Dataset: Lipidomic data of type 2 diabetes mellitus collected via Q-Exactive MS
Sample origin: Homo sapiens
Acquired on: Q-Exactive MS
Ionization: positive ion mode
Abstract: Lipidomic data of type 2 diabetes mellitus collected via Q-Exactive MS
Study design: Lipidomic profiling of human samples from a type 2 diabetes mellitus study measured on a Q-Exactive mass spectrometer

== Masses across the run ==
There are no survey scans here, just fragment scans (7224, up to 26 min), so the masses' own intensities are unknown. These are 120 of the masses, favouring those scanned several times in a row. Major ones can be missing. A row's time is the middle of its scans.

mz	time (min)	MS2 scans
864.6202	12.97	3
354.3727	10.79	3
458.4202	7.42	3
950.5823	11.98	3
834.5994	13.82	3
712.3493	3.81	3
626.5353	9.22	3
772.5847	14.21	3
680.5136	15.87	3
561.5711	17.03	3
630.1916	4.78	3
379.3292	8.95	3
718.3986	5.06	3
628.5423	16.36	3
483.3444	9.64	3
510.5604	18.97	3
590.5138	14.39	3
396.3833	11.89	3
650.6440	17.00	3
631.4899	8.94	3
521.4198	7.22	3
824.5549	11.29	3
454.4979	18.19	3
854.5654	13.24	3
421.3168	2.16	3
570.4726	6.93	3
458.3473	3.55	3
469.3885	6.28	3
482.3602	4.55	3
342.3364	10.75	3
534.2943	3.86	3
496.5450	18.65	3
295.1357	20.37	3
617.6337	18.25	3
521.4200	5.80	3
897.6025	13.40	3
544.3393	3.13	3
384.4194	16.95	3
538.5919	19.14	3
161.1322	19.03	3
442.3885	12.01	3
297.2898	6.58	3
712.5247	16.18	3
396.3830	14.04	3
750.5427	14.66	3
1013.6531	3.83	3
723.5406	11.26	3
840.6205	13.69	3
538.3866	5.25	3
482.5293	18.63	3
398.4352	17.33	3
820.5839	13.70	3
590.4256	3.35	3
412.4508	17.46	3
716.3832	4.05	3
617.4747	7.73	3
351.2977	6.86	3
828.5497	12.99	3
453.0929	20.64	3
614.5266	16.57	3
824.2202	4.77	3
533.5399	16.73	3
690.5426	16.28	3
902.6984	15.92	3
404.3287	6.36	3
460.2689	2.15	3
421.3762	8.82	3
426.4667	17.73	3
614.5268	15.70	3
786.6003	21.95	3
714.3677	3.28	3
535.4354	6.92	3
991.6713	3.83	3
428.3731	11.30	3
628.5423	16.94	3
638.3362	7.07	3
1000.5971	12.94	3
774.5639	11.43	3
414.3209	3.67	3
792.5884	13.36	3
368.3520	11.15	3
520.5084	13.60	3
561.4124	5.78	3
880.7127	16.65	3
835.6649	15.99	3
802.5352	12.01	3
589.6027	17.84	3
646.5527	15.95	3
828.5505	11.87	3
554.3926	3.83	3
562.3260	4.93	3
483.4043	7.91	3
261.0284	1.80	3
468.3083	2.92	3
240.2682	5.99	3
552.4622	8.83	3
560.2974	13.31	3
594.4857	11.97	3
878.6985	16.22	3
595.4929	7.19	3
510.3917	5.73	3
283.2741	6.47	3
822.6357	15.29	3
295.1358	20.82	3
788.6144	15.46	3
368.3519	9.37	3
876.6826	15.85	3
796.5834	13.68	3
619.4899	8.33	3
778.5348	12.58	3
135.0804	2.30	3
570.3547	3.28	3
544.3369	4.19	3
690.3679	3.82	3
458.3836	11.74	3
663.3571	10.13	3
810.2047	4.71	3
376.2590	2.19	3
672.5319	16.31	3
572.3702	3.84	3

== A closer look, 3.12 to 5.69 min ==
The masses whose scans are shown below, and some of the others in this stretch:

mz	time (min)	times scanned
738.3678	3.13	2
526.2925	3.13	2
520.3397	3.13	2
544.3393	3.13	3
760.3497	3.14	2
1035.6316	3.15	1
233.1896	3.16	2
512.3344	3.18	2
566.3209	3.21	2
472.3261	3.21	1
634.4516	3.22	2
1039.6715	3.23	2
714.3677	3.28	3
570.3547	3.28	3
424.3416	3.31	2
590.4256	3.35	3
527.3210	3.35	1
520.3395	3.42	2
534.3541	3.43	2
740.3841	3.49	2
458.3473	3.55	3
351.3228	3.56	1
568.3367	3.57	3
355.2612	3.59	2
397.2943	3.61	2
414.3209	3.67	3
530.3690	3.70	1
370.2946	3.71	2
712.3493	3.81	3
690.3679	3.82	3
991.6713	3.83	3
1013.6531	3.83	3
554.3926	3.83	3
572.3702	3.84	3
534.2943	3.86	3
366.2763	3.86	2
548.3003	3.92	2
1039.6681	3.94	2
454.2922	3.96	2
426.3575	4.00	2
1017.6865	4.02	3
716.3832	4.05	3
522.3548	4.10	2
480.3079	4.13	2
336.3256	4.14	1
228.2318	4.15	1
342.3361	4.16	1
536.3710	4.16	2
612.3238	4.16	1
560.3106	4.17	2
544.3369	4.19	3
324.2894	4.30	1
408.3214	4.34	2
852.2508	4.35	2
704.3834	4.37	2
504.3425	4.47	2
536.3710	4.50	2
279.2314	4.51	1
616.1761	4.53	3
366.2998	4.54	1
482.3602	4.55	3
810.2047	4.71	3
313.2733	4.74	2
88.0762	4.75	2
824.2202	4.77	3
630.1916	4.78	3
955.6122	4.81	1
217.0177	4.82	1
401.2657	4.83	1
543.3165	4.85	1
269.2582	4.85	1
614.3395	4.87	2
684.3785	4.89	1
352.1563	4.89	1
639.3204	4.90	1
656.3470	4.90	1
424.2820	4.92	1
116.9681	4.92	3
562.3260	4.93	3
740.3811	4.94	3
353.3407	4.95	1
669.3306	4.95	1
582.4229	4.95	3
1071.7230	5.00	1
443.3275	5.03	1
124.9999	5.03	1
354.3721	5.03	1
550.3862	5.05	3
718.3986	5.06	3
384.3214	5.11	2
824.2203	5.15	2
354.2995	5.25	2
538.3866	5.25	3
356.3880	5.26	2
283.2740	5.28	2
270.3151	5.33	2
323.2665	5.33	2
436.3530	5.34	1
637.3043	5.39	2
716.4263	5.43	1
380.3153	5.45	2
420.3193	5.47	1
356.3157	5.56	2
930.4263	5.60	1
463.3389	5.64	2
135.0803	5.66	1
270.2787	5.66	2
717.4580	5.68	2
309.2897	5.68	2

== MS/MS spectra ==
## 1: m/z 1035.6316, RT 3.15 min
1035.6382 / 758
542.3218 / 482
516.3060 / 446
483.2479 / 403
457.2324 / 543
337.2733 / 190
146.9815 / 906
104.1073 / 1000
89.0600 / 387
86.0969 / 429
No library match. No confident formula. By mass alone: 104.1073 C5H14NO+, 89.0600 C4H9O2+, 86.0969 C5H12N+.

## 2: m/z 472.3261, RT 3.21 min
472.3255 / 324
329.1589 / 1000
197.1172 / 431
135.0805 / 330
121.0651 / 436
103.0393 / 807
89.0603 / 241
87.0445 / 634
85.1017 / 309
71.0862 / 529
The ion is C25H46NO7+. (p = 0.96).
Peak assignments:
- 71.0862 C5H11+
- 85.1017 C6H13+
- 87.0445 C4H7O2+
- 103.0393 C4H7O3+
- 121.0651 C8H9O+
- 135.0805 C9H11O+
- 197.1172 C11H17O3+
- 472.3255 precursor

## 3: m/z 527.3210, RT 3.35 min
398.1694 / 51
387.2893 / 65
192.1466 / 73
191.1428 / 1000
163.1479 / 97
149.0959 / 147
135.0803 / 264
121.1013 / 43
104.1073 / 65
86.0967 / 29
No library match. No confident formula. By mass alone: 135.0803 C9H11O+, 104.1073 C5H14NO+.

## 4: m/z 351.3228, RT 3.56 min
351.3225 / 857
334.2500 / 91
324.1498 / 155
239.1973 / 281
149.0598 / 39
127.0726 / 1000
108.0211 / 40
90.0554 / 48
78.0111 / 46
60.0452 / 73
Likely formula C19H38N6 ([M+H]+, ion C19H39N6+). (p = 0.90). Likely class: Triazines.
Structure candidates for C19H38N6 [M+H]+, most likely first:
- CC(C)(C)CC(C)(C)Nc1nc(N)nc(NC(C)(C)CC(C)(C)C)n1 (in silico): 0.18
- CCC(C)(C)C(C)(C)N(c1nc(N)nc(N)n1)C(C)(C)C(C)(C)CC: 0.03
- none of these: 0.79

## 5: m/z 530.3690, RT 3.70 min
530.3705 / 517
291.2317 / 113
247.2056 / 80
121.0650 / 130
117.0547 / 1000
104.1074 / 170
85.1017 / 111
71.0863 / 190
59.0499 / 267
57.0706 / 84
[M+NH4]+ of C28H48O8; a weak lead is CCCCCCCCCc1ccc(OCCOCCOCCOCCOCCOCC(=O)OC)cc1 or something close to it. (p = 0.51).
Structure candidates for C28H48O8 [M+NH4]+, most likely first:
- CCCCCCCCCc1ccc(OCCOCCOCCOCCOCCOCC(=O)OC)cc1: 0.27
- CCCCCCC(C)(C)c1ccc(OCCOCCOCCOCCOCCOCC(=O)OC)cc1 (in silico): 0.09
- none of these: 0.64
Peak assignments:
- 57.0706 C4H9+
- 59.0499 C3H7O+
- 71.0863 C5H11+
- 85.1017 C6H13+
- 117.0547 C5H9O3+
- 121.0650 C8H9O+
- 247.2056 C17H27O+
- 291.2317 C19H31O2+
- 530.3705 precursor

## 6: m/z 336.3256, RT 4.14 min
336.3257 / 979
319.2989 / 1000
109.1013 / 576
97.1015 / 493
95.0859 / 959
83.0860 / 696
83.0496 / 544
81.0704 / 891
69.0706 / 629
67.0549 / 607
The ion is C22H42NO+. (p = 0.99).
Peak assignments:
- 67.0549 C5H7+
- 69.0706 C5H9+
- 81.0704 C6H9+
- 83.0496 C5H7O+
- 83.0860 C6H11+
- 95.0859 C7H11+
- 97.1015 C7H13+
- 109.1013 C8H13+
- 336.3257 precursor

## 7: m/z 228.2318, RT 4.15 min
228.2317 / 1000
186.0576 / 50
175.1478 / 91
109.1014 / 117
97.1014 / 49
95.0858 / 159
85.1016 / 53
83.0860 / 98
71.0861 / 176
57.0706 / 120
Likely formula C14H29NO ([M+H]+, ion C14H30NO+). (p = 0.75).
Peak assignments:
- 57.0706 C4H9+ (C10H21NO lost)
- 71.0861 C5H11+ (C9H19NO lost)
- 83.0860 C6H11+ (C8H19NO lost)
- 85.1016 C6H13+ (C8H17NO lost)
- 95.0858 C7H11+
- 97.1014 C7H13+ (C7H17NO lost)
- 109.1014 C8H13+
- 228.2317 precursor

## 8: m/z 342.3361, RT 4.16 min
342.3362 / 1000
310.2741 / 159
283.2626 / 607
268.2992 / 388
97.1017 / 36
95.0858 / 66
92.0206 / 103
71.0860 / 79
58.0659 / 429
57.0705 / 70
Likely formula C21H43NO2 ([M+H]+, ion C21H44NO2+).

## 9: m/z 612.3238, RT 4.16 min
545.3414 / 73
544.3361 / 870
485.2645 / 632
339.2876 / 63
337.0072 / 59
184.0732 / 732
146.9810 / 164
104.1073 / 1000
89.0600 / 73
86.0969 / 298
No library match. No confident formula. By mass alone: 104.1073 C5H14NO+, 89.0600 C4H9O2+, 86.0969 C5H12N+.

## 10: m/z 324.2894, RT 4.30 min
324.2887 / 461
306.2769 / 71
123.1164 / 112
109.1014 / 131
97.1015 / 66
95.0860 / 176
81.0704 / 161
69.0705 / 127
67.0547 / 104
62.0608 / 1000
Tentatively the lipid NAE 18:2 (C20H37NO2, [M+H]+). (p = 0.66).
Peak assignments:
- 62.0608 C2H8NO+
- 67.0547 C5H7+
- 69.0705 C5H9+
- 81.0704 C6H9+
- 95.0860 C7H11+
- 97.1015 C7H13+
- 109.1014 C8H13+
- 123.1164 C9H15+
- 324.2887 precursor

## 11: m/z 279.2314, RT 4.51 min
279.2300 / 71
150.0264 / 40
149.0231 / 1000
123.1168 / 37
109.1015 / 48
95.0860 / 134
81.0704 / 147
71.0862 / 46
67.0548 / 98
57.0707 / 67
The ion is C18H31O2+. Much of the strong signal is not assigned to this ion.

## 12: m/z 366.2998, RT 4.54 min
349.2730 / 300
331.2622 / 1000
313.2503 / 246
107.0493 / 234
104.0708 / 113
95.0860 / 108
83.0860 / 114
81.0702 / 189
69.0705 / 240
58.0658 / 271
The ion is C22H40NO3+.

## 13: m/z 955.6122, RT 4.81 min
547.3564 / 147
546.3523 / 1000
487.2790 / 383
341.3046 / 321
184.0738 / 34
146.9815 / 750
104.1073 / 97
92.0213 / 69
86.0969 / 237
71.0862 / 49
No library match. No confident formula. By mass alone: 104.1073 C5H14NO+, 86.0969 C5H12N+.

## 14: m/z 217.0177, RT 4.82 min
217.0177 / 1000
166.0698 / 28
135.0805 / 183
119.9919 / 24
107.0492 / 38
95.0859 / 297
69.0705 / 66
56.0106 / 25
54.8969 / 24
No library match. No confident formula. By mass alone: 107.0492 C7H7O+.

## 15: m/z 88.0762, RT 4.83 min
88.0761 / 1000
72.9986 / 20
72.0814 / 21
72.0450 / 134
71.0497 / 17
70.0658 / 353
Likely formula C4H9NO ([M+H]+, ion C4H10NO+). (p = 0.83).
Peak assignments:
- 70.0658 C4H8N+ (H2O lost)
- 71.0497 C4H7O+ (NH3 lost)
- 72.0450 C3H6NO+ (CH4 lost)
- 88.0761 precursor

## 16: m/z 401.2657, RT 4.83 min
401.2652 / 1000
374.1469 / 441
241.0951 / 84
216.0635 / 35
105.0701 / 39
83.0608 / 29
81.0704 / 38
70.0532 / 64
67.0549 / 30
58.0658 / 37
The ion is C23H38NaO4+. Another ion of the same compound would help confirm this.

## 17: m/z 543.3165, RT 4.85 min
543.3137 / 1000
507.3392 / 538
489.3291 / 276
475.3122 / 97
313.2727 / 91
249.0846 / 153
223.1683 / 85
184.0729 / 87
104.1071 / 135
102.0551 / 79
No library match. No confident formula. By mass alone: 104.1071 C5H14NO+, 102.0551 C4H8NO2+.

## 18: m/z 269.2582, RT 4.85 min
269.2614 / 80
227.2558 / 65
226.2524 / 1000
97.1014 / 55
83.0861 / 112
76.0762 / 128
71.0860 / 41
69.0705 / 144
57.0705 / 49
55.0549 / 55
Best ion formula, uncertain: C16H33N2O+.

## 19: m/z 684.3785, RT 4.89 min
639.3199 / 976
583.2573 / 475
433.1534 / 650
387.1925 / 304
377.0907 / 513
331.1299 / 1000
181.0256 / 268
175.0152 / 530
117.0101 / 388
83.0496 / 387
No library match. No confident formula. By mass alone: 83.0496 C5H7O+.

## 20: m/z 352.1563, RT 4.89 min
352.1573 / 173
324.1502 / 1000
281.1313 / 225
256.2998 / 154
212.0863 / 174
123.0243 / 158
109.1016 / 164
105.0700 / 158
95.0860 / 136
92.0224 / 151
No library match. No confident formula. By mass alone: 109.1016 C8H13+, 105.0700 C8H9+, 95.0860 C7H11+.

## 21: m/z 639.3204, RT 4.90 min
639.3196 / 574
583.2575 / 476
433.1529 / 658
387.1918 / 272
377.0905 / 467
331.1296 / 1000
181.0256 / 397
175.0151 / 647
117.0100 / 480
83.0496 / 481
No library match. No confident formula. By mass alone: 83.0496 C5H7O+.

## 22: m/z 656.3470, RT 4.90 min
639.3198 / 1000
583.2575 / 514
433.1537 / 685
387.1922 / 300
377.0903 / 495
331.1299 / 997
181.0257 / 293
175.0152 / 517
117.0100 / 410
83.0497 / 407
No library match. No confident formula. By mass alone: 83.0497 C5H7O+.

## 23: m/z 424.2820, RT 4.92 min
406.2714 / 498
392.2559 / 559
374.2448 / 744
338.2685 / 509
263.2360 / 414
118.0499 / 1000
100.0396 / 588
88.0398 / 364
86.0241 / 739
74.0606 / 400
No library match. No confident formula. By mass alone: 118.0499 C4H8NO3+, 100.0396 C4H6NO2+, 88.0398 C3H6NO2+, 86.0241 C3H4NO2+, 74.0606 C3H8NO+.

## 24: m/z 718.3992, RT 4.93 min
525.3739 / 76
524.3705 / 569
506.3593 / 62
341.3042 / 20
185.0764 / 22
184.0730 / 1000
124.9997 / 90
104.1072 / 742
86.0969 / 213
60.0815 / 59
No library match. No confident formula. By mass alone: 104.1072 C5H14NO+, 86.0969 C5H12N+.

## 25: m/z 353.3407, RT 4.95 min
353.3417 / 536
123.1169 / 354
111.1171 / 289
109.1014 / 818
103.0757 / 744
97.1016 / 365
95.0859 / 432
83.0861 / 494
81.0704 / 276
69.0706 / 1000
Likely formula C23H44O2 ([M+H]+, ion C23H45O2+). (p = 0.77).
Peak assignments:
- 69.0706 C5H9+
- 81.0704 C6H9+
- 83.0861 C6H11+
- 95.0859 C7H11+
- 97.1016 C7H13+
- 103.0757 C5H11O2+
- 109.1014 C8H13+
- 111.1171 C8H15+
- 123.1169 C9H15+
- 353.3417 precursor

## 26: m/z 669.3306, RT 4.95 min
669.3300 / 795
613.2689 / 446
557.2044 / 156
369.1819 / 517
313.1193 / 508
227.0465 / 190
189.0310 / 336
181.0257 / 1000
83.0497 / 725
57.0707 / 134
Likely formula C34H54O9P2 ([M+H]+, ion C34H55O9P2+). (p = 0.85).
Structure candidates for C34H54O9P2 [M+H]+, most likely first:
- COP(=O)(OCC1(CO)COP(=O)(Oc2ccc(C(C)(C)C)cc2C(C)(C)C)OC1)Oc1ccc(C(C)(C)C)cc1C(C)(C)C (in silico): 0.19
- none of these: 0.81
Peak assignments:
- 57.0707 C4H9+
- 83.0497 C5H7O+
- 181.0257 C5H10O5P+
- 189.0310 C7H10O4P+
- 227.0465 C10H12O4P+
- 613.2689 C30H47O9P2+ (C4H8 lost)
- 669.3300 precursor

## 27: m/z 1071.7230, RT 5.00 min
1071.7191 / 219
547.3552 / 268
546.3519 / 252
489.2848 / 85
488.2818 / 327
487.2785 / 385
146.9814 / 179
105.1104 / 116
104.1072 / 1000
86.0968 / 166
The ion is C52H108N2NaO14P2+. What was isolated is the M+2 isotope of that ion. (p = 0.92)

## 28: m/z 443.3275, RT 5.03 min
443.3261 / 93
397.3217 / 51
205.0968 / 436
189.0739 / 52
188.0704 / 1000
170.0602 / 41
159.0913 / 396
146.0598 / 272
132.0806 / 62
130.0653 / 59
[M+H]+ of C27H42N2O3; a weak lead is C16:0 N-Acyl Tryptophan, CCCCCCCCCCCCCCCC(=O)NC(Cc1c[nH]c2ccccc12)C(=O)O or something close to it. (p = 0.68). Likely class: Carboxylic acids and derivatives.
Peak assignments:
- 130.0653 C9H8N+
- 132.0806 C9H10N+
- 146.0598 C9H8NO+
- 159.0913 C10H11N2+
- 170.0602 C11H8NO+
- 188.0704 C11H10NO2+
- 205.0968 C11H13N2O2+
- 397.3217 C26H41N2O+ (CH2O2 lost)
- 443.3261 precursor

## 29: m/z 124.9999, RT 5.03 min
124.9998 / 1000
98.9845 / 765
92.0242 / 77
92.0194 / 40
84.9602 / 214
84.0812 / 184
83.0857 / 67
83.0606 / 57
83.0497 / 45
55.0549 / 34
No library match. No confident formula.

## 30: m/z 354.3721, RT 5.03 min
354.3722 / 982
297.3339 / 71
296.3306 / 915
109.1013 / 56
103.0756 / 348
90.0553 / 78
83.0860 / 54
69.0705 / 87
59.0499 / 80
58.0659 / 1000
Best ion formula, uncertain: C23H48NO+. This scan alone may not settle the call.

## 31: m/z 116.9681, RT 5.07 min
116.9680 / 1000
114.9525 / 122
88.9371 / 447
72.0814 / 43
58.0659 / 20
Reads as inorganic or metal-containing ion. (p = 0.80)

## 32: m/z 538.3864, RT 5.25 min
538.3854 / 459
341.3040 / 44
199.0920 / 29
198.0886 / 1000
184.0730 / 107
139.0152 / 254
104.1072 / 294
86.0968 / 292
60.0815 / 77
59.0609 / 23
Likely formula C27H56NO7P ([M+H]+, ion C27H57NO7P+). (p = 0.86). Likely class: Glycerophospholipids.
Structure candidates, most likely first:
- CCCCCCCCCCCCCCCCOCC(COP(=O)(OC)OCC[N+](C)(C)C)OC(C)=O as [M]+: 0.12
- CCCCCCCCCCCCCCCCCC(=O)OCC(O)COP(=O)([O-])OCCC[N+](C)(C)C as [M+H]+: 0.05
- CCCCCCCCCCCCCCCCCC(=O)OCC(COP(=O)(O)OCC[N+](C)(C)C)OC as [M+H]+: 0.03
- none of these: 0.80
Peak assignments:
- 60.0815 C3H10N+
- 86.0968 C5H12N+
- 104.1072 C5H14NO+
- 139.0152 C3H8O4P+
- 184.0730 C5H15NO4P+
- 198.0886 C6H17NO4P+
- 538.3854 precursor

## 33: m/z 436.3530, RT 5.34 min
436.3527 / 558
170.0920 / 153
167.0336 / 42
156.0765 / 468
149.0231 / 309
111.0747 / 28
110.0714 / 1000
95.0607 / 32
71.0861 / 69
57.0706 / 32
Likely His-C19:0, CCCCCCCCCCCCCCCCCCC(=O)NC(Cc1ncc[nH]1)C(=O)O or a close isomer (C25H45N3O3, [M+H]+). (p = 0.71). Likely class: Carboxylic acids and derivatives.
Structure candidates for C25H45N3O3 [M+H]+, most likely first:
- His-C19:0, CCCCCCCCCCCCCCCCCCC(=O)NC(Cc1ncc[nH]1)C(=O)O: 0.36
- 3-(1H-imidazol-5-yl)-2-(nonadecanoylamino)propanoic acid, CCCCCCCCCCCCCCCCCCC(=O)NC(Cc1cnc[nH]1)C(=O)O (in silico): 0.06
- none of these: 0.58
Peak assignments:
- 71.0861 C5H11+
- 110.0714 C5H8N3+
- 149.0231 C8H5O3+
- 156.0765 C6H10N3O2+
- 170.0920 C7H12N3O2+
- 436.3527 precursor

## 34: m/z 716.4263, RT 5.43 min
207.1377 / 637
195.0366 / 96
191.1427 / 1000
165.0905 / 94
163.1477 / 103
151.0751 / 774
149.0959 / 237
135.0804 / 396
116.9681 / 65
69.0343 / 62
Best ion formula, uncertain: C42H58N3O7+. (p = 0.67).
Structure candidates for C42H57N3O7 [M+H]+, most likely first:
- Cc1cc(C(C)(C)C)c(O)c(C)c1Cn1c(=O)n(Cc2c(C)cc(C(C)(C)C)c(O)c2C)c(=O)n(Cc2c(C)c(O)c(C(C)(C)C)c(O)c2C)c1=O (in silico): 0.16
- none of these: 0.84
Peak assignments:
- 69.0343 C4H5O+
- 135.0804 C9H11O+
- 149.0959 C10H13O+
- 151.0751 C9H11O2+
- 163.1477 C12H19+
- 165.0905 C10H13O2+
- 191.1427 C13H19O+
- 207.1377 C13H19O2+

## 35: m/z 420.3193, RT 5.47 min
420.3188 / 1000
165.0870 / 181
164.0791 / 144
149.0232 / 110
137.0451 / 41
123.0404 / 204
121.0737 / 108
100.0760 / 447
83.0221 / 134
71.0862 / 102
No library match. No confident formula. By mass alone: 149.0232 C8H5O3+, 100.0760 C5H10NO+, 71.0862 C5H11+.

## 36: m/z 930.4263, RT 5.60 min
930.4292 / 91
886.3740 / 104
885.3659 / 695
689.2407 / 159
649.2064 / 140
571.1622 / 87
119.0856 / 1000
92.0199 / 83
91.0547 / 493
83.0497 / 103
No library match. No confident formula. By mass alone: 119.0856 C9H11+, 91.0547 C7H7+, 83.0497 C5H7O+.

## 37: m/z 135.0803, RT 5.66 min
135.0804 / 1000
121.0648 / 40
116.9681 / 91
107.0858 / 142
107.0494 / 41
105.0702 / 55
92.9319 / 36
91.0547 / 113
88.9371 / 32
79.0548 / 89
Likely formula C9H10O ([M+H]+, ion C9H11O+). (p = 0.75).
Peak assignments:
- 79.0548 C6H7+ (C3H4O lost)
- 91.0547 C7H7+ (C2H4O lost)
- 105.0702 C8H9+ (CH2O lost)
- 107.0494 C7H7O+ (C2H4 lost)
- 107.0858 C8H11+ (CO lost)
- 121.0648 C8H9O+ (CH2 lost)
- 135.0804 precursor

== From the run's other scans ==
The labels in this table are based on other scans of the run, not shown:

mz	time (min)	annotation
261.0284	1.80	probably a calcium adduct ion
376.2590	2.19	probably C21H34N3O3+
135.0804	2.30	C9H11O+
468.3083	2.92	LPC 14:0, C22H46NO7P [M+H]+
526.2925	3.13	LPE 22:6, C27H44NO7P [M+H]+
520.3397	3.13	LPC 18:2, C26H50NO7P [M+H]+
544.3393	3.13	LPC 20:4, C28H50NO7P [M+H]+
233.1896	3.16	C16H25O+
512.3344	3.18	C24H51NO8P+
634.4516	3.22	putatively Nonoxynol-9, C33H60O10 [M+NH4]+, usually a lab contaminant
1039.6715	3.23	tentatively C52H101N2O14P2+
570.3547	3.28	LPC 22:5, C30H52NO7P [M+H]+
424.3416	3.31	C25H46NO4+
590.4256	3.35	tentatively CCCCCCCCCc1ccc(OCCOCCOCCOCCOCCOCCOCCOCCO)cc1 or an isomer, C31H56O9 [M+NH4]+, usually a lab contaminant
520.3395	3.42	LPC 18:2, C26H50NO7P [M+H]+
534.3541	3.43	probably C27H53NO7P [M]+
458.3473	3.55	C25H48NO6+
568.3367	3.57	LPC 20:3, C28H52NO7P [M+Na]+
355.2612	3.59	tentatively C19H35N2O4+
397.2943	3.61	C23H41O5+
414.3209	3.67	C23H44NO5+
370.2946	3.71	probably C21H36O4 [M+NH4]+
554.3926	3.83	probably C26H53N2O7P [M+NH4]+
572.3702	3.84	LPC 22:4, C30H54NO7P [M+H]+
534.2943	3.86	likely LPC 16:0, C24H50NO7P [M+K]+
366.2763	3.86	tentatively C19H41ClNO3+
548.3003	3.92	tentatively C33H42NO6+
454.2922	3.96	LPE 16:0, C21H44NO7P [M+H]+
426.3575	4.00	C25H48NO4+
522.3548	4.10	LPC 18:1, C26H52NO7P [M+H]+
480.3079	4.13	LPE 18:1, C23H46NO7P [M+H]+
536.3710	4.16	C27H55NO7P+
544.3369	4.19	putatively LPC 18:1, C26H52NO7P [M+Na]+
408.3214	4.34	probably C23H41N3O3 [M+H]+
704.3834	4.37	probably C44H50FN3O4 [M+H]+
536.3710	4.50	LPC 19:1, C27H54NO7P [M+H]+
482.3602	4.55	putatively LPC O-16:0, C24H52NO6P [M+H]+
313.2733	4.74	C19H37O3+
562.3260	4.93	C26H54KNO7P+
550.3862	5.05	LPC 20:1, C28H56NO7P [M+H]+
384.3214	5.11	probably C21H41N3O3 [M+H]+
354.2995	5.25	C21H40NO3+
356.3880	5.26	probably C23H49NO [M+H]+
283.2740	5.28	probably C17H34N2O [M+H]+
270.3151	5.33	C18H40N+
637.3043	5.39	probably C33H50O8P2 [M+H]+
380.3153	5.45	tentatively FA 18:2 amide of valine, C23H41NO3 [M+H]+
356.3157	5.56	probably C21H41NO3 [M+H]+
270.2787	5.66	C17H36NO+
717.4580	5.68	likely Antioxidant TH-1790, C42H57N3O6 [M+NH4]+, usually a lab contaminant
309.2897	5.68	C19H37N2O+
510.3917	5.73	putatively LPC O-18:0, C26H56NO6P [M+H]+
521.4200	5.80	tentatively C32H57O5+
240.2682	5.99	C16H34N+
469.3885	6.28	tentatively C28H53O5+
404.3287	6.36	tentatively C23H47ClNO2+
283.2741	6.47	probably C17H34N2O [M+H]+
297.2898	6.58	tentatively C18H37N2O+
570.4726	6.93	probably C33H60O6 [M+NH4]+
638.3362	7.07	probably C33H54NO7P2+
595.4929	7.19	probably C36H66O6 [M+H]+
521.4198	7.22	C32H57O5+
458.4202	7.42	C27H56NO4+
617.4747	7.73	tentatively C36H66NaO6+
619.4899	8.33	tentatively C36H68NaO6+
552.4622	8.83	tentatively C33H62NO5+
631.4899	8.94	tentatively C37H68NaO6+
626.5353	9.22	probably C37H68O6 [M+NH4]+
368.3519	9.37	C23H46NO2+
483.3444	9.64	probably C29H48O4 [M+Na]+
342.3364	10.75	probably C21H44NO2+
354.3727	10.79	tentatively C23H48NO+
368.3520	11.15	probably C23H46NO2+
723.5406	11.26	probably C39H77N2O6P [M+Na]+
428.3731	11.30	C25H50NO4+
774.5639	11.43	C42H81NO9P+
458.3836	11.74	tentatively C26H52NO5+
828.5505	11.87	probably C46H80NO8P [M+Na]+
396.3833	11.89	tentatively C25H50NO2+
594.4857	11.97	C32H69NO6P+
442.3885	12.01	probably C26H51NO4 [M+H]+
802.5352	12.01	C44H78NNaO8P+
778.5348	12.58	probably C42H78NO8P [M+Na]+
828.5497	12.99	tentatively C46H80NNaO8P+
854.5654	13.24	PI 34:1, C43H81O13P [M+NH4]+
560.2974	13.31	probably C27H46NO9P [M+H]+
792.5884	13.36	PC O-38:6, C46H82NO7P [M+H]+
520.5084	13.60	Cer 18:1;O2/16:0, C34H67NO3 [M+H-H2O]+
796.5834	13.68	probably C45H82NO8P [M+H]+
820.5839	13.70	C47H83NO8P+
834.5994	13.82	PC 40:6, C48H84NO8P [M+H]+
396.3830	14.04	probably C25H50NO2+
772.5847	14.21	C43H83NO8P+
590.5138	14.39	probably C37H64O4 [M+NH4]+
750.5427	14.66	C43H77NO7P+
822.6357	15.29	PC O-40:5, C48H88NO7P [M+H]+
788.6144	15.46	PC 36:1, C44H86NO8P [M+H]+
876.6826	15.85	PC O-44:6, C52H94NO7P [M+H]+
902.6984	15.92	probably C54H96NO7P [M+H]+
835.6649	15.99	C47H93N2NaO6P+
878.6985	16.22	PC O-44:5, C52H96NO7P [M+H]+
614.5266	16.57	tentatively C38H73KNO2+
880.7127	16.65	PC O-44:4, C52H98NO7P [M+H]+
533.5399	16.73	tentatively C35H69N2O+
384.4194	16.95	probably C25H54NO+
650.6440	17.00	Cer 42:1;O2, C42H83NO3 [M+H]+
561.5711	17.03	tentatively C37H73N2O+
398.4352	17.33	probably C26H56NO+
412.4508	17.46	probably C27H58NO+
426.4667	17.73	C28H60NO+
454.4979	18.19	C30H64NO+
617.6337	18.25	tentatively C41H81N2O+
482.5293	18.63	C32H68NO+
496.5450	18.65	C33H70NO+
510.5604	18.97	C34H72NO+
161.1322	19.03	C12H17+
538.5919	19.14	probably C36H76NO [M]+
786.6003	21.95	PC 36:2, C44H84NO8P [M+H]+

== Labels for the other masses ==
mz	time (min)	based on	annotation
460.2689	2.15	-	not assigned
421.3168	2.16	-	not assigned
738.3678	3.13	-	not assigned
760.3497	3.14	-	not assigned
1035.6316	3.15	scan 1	not assigned
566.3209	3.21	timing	probably [M+Na]+ of the molecule that gives 544.3393 (LPC 20:4)
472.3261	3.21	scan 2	C25H46NO7+
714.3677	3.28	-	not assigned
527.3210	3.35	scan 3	not assigned
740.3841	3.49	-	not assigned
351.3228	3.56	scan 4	probably C19H38N6 [M+H]+
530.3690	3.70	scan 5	tentatively CCCCCCCCCc1ccc(OCCOCCOCCOCCOCCOCC(=O)OC)cc1 or an isomer, C28H48O8 [M+NH4]+, usually a lab contaminant
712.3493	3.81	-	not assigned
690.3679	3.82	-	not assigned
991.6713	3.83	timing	probably [2M+H]+ of the molecule that gives 534.2943 (likely LPC 16:0)
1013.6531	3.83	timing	probably [2M+Na]+ of the molecule that gives 534.2943 (likely LPC 16:0)
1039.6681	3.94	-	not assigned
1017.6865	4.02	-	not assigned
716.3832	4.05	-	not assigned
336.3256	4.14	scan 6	C22H42NO+
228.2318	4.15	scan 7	probably C14H29NO [M+H]+
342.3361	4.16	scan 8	probably C21H43NO2 [M+H]+
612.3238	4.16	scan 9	not assigned
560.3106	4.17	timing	probably [M+K]+ of the molecule that gives 522.3548 (LPC 18:1)
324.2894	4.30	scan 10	tentatively NAE 18:2, C20H37NO2 [M+H]+
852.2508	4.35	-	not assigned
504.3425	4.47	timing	probably [M+Na]+ of the molecule that gives 482.3602 (putatively LPC O-16:0)
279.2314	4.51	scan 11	probably C18H31O2+ (the spectrum may be mixed)
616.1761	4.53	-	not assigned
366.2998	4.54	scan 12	probably C22H40NO3+
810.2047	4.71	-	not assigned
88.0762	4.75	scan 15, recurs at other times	probably C4H9NO [M+H]+ (perhaps background, or a peak's tail)
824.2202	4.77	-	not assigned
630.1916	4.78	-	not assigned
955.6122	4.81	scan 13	not assigned
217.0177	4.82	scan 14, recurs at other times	not assigned (perhaps background, or a peak's tail)
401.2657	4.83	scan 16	probably C23H38NaO4+
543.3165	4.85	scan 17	not assigned
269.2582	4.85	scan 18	tentatively C16H33N2O+
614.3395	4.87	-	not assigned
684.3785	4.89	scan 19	not assigned
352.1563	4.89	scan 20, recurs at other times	not assigned (perhaps background, or a peak's tail)
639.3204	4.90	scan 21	not assigned
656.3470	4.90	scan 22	not assigned
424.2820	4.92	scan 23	not assigned
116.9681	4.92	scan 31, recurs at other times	probably an inorganic or metal-containing ion (perhaps background, or a peak's tail)
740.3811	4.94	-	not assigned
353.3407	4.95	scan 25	probably C23H44O2 [M+H]+
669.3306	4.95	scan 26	probably C34H54O9P2 [M+H]+
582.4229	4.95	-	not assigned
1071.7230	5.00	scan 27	perhaps an isotope peak of C52H108N2NaO14P2+
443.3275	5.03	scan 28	tentatively C16:0 N-Acyl Tryptophan or an isomer, C27H42N2O3 [M+H]+
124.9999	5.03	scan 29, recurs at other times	not assigned (perhaps background, or a peak's tail)
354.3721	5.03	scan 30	tentatively C23H48NO+
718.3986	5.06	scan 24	not assigned
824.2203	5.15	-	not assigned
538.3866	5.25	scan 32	probably C27H56NO7P [M+H]+
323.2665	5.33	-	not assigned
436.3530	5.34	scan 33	likely His-C19:0 or an isomer, C25H45N3O3 [M+H]+
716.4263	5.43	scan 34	tentatively C42H58N3O7+
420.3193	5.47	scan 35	not assigned
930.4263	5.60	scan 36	not assigned
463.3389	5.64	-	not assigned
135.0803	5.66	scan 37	probably C9H10O [M+H]+
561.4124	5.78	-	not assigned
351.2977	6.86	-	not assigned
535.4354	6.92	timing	probably [M+H-H2O]+ of the molecule that gives 570.4726 (C33H60O6)
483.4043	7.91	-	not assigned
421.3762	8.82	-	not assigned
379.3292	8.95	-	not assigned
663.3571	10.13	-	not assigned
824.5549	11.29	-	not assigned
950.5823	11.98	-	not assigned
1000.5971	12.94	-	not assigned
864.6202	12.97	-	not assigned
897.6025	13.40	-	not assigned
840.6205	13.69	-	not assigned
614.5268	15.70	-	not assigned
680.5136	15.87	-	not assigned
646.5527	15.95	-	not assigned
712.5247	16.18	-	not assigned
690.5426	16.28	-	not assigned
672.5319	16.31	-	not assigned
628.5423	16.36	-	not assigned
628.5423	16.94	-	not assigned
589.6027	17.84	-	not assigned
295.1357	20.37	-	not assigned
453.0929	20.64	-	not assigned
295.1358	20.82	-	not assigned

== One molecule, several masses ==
- At 3.13 min, 2 masses probably come from one molecule, LPC 20:4 (C28H50NO7P): 544.3393 [M+H]+ and 566.3209 [M+Na]+.
- At 3.86 min, 3 masses probably come from one molecule, likely LPC 16:0 (C24H50NO7P): 534.2943 [M+K]+, 991.6713 [2M+H]+ and 1013.6531 [2M+Na]+.
- At 4.10 min, 2 masses probably come from one molecule, LPC 18:1 (C26H52NO7P): 522.3548 [M+H]+ and 560.3106 [M+K]+.
- At 4.55 min, 2 masses probably come from one molecule, putatively LPC O-16:0 (C24H52NO6P): 482.3602 [M+H]+ and 504.3425 [M+Na]+.
- At 6.93 min, 2 masses probably come from one molecule, C33H60O6: 570.4726 [M+NH4]+ and 535.4354 [M+H-H2O]+.